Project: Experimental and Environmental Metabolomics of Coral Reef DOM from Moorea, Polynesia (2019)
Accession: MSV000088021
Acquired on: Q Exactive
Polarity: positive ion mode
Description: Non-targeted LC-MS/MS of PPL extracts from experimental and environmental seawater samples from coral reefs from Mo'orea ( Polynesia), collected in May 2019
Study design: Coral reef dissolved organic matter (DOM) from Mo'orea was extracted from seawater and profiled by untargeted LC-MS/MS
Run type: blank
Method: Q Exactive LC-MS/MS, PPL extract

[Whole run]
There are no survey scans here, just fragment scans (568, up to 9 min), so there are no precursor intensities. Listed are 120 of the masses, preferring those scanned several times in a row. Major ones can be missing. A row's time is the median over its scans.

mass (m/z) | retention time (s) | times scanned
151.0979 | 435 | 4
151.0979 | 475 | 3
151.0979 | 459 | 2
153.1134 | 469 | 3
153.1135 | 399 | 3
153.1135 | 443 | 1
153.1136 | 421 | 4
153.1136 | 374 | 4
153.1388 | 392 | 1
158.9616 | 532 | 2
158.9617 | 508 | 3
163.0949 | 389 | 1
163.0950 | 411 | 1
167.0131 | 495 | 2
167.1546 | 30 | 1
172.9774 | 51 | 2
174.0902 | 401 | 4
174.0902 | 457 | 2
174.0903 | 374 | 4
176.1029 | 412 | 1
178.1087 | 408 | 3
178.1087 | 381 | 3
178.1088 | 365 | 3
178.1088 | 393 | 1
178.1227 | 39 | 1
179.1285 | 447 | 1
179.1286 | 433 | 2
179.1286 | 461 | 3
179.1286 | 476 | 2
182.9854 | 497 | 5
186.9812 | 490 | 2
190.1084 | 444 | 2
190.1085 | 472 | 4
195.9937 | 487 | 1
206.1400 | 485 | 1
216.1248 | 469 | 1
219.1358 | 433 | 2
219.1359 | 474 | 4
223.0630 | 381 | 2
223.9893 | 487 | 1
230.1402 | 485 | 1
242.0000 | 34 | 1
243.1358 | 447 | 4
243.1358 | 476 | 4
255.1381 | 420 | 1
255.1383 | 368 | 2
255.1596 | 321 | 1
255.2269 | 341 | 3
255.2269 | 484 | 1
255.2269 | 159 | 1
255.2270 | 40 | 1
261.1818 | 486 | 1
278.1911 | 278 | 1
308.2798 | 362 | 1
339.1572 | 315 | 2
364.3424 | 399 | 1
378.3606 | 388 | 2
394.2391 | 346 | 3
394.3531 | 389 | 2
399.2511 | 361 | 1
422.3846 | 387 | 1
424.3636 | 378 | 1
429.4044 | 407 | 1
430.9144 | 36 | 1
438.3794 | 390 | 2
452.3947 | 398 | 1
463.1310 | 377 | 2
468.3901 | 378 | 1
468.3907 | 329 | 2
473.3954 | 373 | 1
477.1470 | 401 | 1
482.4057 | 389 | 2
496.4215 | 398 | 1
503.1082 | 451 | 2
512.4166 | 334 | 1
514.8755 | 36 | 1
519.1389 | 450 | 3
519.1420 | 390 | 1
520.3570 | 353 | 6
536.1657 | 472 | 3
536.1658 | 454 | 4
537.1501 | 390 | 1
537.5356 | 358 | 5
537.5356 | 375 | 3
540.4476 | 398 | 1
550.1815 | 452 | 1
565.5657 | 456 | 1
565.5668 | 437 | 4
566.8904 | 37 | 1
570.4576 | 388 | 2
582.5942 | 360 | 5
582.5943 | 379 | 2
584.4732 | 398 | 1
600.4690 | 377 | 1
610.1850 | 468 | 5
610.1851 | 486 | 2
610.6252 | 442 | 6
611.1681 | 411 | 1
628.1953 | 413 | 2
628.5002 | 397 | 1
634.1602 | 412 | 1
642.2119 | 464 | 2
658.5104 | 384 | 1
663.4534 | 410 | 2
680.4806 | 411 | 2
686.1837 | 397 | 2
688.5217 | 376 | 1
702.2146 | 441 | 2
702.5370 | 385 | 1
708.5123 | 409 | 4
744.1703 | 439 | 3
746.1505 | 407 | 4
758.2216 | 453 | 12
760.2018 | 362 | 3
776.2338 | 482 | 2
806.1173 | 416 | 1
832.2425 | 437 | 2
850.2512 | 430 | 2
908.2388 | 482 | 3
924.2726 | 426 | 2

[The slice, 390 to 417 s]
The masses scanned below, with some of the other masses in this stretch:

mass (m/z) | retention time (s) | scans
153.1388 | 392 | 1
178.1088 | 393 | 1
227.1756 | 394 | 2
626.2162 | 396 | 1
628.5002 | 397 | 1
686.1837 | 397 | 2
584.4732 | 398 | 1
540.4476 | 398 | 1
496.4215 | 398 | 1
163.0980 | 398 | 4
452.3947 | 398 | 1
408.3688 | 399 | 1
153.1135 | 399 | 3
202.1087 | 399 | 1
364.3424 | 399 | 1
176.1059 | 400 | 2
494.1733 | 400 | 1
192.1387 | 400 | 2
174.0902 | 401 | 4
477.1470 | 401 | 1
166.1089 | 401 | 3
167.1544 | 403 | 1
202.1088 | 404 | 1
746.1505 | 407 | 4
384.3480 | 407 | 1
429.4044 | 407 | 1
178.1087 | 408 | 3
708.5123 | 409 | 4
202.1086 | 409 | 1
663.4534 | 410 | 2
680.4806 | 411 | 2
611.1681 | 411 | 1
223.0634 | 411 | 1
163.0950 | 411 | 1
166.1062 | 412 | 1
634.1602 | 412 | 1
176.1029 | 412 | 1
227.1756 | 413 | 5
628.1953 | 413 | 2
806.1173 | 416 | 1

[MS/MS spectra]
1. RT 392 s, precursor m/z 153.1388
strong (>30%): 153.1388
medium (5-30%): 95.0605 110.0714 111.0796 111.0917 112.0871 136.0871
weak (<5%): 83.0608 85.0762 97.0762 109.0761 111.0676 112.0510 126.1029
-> Ion formula probably C9H17N2+. The call may need more than this one scan.

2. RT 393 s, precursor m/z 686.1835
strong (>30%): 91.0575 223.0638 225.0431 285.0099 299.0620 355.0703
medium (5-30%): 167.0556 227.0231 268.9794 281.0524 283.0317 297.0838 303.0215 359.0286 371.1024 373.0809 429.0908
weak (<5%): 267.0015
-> Reads as siloxane background ion. (p = 0.95)

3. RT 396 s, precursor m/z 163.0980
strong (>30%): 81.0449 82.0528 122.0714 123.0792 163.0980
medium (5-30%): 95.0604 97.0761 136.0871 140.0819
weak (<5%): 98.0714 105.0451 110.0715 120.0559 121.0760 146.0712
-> Composition C8H11N4+; not identified further. (p = 1.00).
Peaks: m/z 81.0449 C4H5N2+ loss of C4H6N2; m/z 95.0604 C5H7N2+ loss of C3H4N2; m/z 97.0761 C5H9N2+ loss of C3H2N2; m/z 121.0760 C7H9N2+ loss of CH2N2; m/z 122.0714 C6H8N3+ loss of C2H3N; m/z 123.0792 C6H9N3+•; m/z 136.0871 C7H10N3+ loss of HCN; m/z 163.0980 C8H11N4+ precursor

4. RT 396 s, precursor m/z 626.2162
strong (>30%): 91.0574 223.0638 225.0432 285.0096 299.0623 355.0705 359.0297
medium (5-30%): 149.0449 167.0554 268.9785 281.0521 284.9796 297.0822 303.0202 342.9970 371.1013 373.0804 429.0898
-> Reads as siloxane background ion. (p = 0.95)

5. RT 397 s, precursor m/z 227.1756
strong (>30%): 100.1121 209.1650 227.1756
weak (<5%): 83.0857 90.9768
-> Composition C12H23N2O2+; not identified further. (p = 1.00).
Peaks: m/z 83.0857 C6H11+; m/z 100.1121 C6H14N+; m/z 209.1650 C12H21N2O+ loss of H2O; m/z 227.1756 C12H23N2O2+ precursor

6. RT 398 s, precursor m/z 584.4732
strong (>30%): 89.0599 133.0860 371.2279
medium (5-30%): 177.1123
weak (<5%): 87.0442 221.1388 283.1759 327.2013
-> Tentatively CCCCCCCCCCCCCCOCCOCCOCCOCCOCCOCCOCCOCCO or a related isomer (C30H62O9, [M+NH4]+). (p = 0.60). Class: Organooxygen compounds.
Peaks: m/z 89.0599 C4H9O2+; m/z 133.0860 C6H13O3+; m/z 177.1123 C8H17O4+; m/z 371.2279 C16H35O9+

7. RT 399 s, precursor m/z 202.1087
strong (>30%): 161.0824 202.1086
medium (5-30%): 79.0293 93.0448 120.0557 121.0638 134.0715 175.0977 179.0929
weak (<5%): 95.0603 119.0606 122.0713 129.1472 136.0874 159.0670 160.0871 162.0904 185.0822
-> Composition C10H12N5+; not identified further. (p = 0.99).
Peaks: m/z 79.0293 C4H3N2+; m/z 93.0448 C5H5N2+; m/z 120.0557 C6H6N3+ loss of C4H6N2; m/z 134.0715 C7H8N3+ loss of C3H4N2; m/z 161.0824 C8H9N4+ loss of C2H3N; m/z 175.0977 C9H11N4+ loss of HCN; m/z 202.1086 C10H12N5+ precursor

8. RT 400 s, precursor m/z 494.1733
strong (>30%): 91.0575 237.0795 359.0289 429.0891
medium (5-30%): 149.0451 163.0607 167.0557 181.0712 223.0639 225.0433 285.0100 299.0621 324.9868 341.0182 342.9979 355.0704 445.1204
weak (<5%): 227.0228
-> Reads as siloxane background ion. (p = 0.95)

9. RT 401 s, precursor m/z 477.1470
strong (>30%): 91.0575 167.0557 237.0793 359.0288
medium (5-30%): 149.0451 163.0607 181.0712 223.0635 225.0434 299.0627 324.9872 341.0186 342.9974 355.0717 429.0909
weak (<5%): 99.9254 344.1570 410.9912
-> Reads as siloxane background ion. (p = 0.95)

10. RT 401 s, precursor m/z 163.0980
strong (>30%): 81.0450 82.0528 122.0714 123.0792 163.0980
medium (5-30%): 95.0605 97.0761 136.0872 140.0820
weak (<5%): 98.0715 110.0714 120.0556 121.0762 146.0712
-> Composition C8H11N4+; not identified further. (p = 1.00).
Peaks: m/z 81.0450 C4H5N2+ loss of C4H6N2; m/z 95.0605 C5H7N2+ loss of C3H4N2; m/z 97.0761 C5H9N2+ loss of C3H2N2; m/z 122.0714 C6H8N3+ loss of C2H3N; m/z 123.0792 C6H9N3+•; m/z 136.0872 C7H10N3+ loss of HCN; m/z 163.0980 C8H11N4+ precursor

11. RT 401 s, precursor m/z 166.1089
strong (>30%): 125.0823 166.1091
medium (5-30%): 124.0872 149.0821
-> Composition C7H12N5+; not identified further. (p = 1.00).
Peaks: m/z 124.0872 C6H10N3+ loss of CH2N2; m/z 125.0823 C5H9N4+ loss of C2H3N; m/z 149.0821 C7H9N4+ loss of NH3; m/z 166.1091 C7H12N5+ precursor

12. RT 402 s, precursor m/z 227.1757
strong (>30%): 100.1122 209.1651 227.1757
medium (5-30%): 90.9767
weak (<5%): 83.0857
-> Composition C12H23N2O2+; not identified further. (p = 1.00).
Peaks: m/z 83.0857 C6H11+; m/z 100.1122 C6H14N+; m/z 209.1651 C12H21N2O+ loss of H2O; m/z 227.1757 C12H23N2O2+ precursor

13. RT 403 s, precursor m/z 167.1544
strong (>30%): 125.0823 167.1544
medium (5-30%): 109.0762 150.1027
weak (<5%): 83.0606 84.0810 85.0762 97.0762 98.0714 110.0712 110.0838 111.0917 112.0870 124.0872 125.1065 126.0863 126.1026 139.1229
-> Ion formula probably C10H19N2+. The call may need more than this one scan.

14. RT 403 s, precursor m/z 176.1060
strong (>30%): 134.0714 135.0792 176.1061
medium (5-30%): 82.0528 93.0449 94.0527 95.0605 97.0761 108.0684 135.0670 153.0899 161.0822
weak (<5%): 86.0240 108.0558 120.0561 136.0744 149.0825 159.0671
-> Formula: undetermined. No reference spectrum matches.

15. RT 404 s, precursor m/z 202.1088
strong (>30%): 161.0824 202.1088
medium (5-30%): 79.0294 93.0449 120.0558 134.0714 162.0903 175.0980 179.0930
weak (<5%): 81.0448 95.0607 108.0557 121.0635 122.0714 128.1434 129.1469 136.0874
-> Composition C10H12N5+; not identified further. (p = 0.99).
Peaks: m/z 79.0294 C4H3N2+; m/z 93.0449 C5H5N2+; m/z 120.0558 C6H6N3+ loss of C4H6N2; m/z 134.0714 C7H8N3+ loss of C3H4N2; m/z 161.0824 C8H9N4+ loss of C2H3N; m/z 175.0980 C9H11N4+ loss of HCN; m/z 202.1088 C10H12N5+ precursor

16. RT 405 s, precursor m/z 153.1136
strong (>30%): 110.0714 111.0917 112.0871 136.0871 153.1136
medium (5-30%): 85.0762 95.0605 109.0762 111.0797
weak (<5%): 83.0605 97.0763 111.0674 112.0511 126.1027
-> Composition C7H13N4+; not identified further. (p = 1.00).
Peaks: m/z 85.0762 C4H9N2+ loss of C3H4N2; m/z 95.0605 C5H7N2+ loss of C2H6N2; m/z 109.0762 C6H9N2+ loss of CH4N2; m/z 110.0714 C5H8N3+ loss of C2H5N; m/z 111.0674 C4H7N4+ loss of C3H6; m/z 111.0917 C6H11N2+ loss of CH2N2; m/z 112.0871 C5H10N3+ loss of C2H3N; m/z 126.1027 C6H12N3+ loss of HCN; m/z 136.0871 C7H10N3+ loss of NH3; m/z 153.1136 C7H13N4+ precursor

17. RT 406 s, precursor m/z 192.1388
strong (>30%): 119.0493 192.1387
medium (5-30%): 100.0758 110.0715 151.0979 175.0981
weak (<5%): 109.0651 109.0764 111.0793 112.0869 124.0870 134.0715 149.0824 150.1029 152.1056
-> Composition C12H18NO+; not identified further. (p = 1.00). Class: Benzene and substituted derivatives.
Peaks: m/z 100.0758 C5H10NO+ loss of C7H8; m/z 119.0493 C8H7O+ loss of C4H11N; m/z 192.1387 C12H18NO+ precursor

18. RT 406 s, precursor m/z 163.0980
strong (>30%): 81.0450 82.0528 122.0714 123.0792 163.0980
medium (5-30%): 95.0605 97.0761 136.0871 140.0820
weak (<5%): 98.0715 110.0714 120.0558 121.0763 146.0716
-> Composition C8H11N4+; not identified further. (p = 1.00).
Peaks: m/z 81.0450 C4H5N2+ loss of C4H6N2; m/z 95.0605 C5H7N2+ loss of C3H4N2; m/z 97.0761 C5H9N2+ loss of C3H2N2; m/z 121.0763 C7H9N2+ loss of CH2N2; m/z 122.0714 C6H8N3+ loss of C2H3N; m/z 123.0792 C6H9N3+•; m/z 136.0871 C7H10N3+ loss of HCN; m/z 146.0716 C8H8N3+ loss of NH3; m/z 163.0980 C8H11N4+ precursor

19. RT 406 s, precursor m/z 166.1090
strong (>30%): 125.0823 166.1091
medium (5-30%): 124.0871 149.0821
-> Composition C7H12N5+; not identified further. (p = 1.00).
Peaks: m/z 124.0871 C6H10N3+ loss of CH2N2; m/z 125.0823 C5H9N4+ loss of C2H3N; m/z 149.0821 C7H9N4+ loss of NH3; m/z 166.1091 C7H12N5+ precursor

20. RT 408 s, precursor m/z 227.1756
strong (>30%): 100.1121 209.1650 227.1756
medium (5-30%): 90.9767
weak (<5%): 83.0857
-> Composition C12H23N2O2+; not identified further. (p = 1.00).
Peaks: m/z 100.1121 C6H14N+; m/z 209.1650 C12H21N2O+ loss of H2O; m/z 227.1756 C12H23N2O2+ precursor

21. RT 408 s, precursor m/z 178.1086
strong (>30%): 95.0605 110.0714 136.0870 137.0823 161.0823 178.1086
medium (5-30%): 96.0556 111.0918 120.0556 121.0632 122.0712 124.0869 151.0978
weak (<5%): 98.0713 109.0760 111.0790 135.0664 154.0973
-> Composition C8H12N5+; not identified further. (p = 1.00).
Peaks: m/z 95.0605 C5H7N2+ loss of C3H5N3; m/z 96.0556 C4H6N3+ loss of C4H6N2; m/z 109.0760 C6H9N2+ loss of C2H3N3; m/z 110.0714 C5H8N3+ loss of C3H4N2; m/z 111.0918 C6H11N2+ loss of C2HN3; m/z 120.0556 C6H6N3+ loss of C2H6N2; m/z 122.0712 C6H8N3+ loss of C2H4N2; m/z 124.0869 C6H10N3+ loss of C2H2N2; m/z 135.0664 C6H7N4+ loss of C2H5N; m/z 136.0870 C7H10N3+ loss of CH2N2; m/z 137.0823 C6H9N4+ loss of C2H3N; m/z 151.0978 C7H11N4+ loss of HCN; m/z 161.0823 C8H9N4+ loss of NH3; m/z 178.1086 C8H12N5+ precursor

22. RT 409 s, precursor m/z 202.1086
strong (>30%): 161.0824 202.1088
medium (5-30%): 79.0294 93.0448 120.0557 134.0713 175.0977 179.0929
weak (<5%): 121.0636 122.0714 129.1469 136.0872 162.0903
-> Composition C10H12N5+; not identified further. (p = 0.99).
Peaks: m/z 79.0294 C4H3N2+; m/z 93.0448 C5H5N2+; m/z 120.0557 C6H6N3+ loss of C4H6N2; m/z 134.0713 C7H8N3+ loss of C3H4N2; m/z 161.0824 C8H9N4+ loss of C2H3N; m/z 175.0977 C9H11N4+ loss of HCN; m/z 202.1088 C10H12N5+ precursor

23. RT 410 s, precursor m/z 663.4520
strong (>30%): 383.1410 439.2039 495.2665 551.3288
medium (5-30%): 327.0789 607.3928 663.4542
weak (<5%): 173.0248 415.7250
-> Neutral formula C42H63O4P ([M+H]+); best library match Tris(2,4-di-tert-butylphenyl)phosphate, SMILES CC(C)(C)c1ccc(OP(=O)(Oc2ccc(C(C)(C)C)cc2C(C)(C)C)Oc2ccc(C(C)(C)C)cc2C(C)(C)C)c(C(C)(C)C)c1.
Peaks: m/z 383.1410 C22H24O4P+; m/z 439.2039 C26H32O4P+; m/z 495.2665 C30H40O4P+; m/z 551.3288 C34H48O4P+; m/z 607.3928 C38H56O4P+ loss of C4H8; m/z 663.4542 C42H64O4P+ precursor

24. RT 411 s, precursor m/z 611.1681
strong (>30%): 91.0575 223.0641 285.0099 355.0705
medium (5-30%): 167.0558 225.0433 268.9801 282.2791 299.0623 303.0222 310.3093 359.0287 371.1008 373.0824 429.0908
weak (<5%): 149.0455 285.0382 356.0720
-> Reads as siloxane background ion. (p = 0.95)

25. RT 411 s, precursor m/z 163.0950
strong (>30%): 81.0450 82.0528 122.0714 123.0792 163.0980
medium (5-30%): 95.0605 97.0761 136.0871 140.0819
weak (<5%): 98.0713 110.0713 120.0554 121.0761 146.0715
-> Low-mass fragments fit 97.0761 C5H9N2+, 95.0605 C5H7N2+, 81.0450 C4H5N2+. Ranked ion formulas (unconfirmed): C6H12N4Na+, score 0.13. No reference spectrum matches.

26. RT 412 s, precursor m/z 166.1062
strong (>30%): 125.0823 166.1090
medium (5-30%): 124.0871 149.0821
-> Ion formula probably C7H12N5+. (p = 0.90).
Peaks: m/z 124.0871 C6H10N3+ loss of CH2N2; m/z 125.0823 C5H9N4+ loss of C2H3N; m/z 149.0821 C7H9N4+ loss of NH3; m/z 166.1090 C7H12N5+ precursor

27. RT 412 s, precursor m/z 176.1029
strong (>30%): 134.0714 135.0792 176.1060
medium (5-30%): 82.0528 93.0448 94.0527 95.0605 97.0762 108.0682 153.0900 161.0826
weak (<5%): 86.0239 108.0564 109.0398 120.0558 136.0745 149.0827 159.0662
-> Low-mass fragments fit 97.0762 C5H9N2+. Formula: undetermined. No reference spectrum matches.

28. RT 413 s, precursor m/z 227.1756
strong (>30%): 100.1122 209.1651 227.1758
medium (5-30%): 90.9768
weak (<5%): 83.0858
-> Composition C12H23N2O2+; not identified further. (p = 1.00).
Peaks: m/z 100.1122 C6H14N+; m/z 209.1651 C12H21N2O+ loss of H2O; m/z 227.1758 C12H23N2O2+ precursor

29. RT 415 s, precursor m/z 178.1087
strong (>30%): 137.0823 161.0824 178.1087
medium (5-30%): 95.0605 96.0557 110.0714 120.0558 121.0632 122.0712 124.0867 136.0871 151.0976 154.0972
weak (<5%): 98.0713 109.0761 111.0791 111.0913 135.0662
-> Composition C8H12N5+; not identified further. (p = 1.00).
Peaks: m/z 95.0605 C5H7N2+ loss of C3H5N3; m/z 96.0557 C4H6N3+ loss of C4H6N2; m/z 109.0761 C6H9N2+ loss of C2H3N3; m/z 110.0714 C5H8N3+ loss of C3H4N2; m/z 120.0558 C6H6N3+ loss of C2H6N2; m/z 122.0712 C6H8N3+ loss of C2H4N2; m/z 124.0867 C6H10N3+ loss of C2H2N2; m/z 135.0662 C6H7N4+ loss of C2H5N; m/z 136.0871 C7H10N3+ loss of CH2N2; m/z 137.0823 C6H9N4+ loss of C2H3N; m/z 151.0976 C7H11N4+ loss of HCN; m/z 161.0824 C8H9N4+ loss of NH3; m/z 178.1087 C8H12N5+ precursor

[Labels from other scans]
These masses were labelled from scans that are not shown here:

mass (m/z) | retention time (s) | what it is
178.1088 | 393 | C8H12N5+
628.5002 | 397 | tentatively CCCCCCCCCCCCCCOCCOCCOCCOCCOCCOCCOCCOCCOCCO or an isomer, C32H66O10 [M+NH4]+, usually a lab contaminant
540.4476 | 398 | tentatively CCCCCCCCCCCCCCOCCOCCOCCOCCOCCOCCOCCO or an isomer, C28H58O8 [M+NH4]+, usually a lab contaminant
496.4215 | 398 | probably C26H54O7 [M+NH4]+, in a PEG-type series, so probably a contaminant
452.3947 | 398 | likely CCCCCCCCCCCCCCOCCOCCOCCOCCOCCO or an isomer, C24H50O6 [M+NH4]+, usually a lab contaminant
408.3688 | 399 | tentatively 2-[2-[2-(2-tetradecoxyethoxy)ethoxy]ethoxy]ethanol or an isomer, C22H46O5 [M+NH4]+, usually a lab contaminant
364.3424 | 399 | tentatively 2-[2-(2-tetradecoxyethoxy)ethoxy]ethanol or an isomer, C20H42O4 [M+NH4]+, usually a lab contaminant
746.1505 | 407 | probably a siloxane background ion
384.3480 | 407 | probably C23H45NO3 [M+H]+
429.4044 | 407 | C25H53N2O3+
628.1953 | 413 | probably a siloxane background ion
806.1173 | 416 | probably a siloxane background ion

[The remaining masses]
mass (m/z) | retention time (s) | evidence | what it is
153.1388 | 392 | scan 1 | tentatively C9H17N2+
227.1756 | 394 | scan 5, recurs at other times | C12H23N2O2+ (perhaps background, or a peak's tail)
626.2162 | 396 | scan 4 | probably a siloxane background ion
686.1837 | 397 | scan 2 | probably a siloxane background ion
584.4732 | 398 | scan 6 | tentatively CCCCCCCCCCCCCCOCCOCCOCCOCCOCCOCCOCCOCCO or an isomer, C30H62O9 [M+NH4]+, usually a lab contaminant
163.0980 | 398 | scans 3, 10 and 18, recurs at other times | C8H11N4+ (perhaps background, or a peak's tail)
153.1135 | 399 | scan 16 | C7H13N4+
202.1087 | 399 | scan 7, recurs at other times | C10H12N5+ (perhaps background, or a peak's tail)
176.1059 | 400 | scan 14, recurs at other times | no label (perhaps background, or a peak's tail)
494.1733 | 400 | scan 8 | probably a siloxane background ion
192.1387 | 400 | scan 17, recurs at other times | C12H18NO+ (perhaps background, or a peak's tail)
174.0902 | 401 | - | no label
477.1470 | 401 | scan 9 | probably a siloxane background ion
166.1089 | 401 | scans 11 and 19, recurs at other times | C7H12N5+ (perhaps background, or a peak's tail)
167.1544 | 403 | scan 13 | tentatively C10H19N2+
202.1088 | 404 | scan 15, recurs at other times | C10H12N5+ (perhaps background, or a peak's tail)
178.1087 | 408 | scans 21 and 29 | C8H12N5+
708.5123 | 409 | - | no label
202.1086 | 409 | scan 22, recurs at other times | C10H12N5+ (perhaps background, or a peak's tail)
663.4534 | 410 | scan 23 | putatively Tris(2,4-di-tert-butylphenyl)phosphate, C42H63O4P [M+H]+, usually a lab contaminant
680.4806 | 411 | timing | probably [M+NH4]+ of the molecule that gives 663.4534 (putatively Tris(2,4-di-tert-butylphenyl)phosphate), usually a lab contaminant
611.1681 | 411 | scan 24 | probably a siloxane background ion
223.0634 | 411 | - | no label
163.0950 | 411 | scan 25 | no label
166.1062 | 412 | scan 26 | tentatively C7H12N5+
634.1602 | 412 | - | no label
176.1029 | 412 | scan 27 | no label
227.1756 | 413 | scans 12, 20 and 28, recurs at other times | C12H23N2O2+ (perhaps background, or a peak's tail)

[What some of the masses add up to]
- At 410 s, 2 masses probably come from one molecule, putatively Tris(2,4-di-tert-butylphenyl)phosphate (C42H63O4P), usually a lab contaminant: 663.4534 [M+H]+ and 680.4806 [M+NH4]+.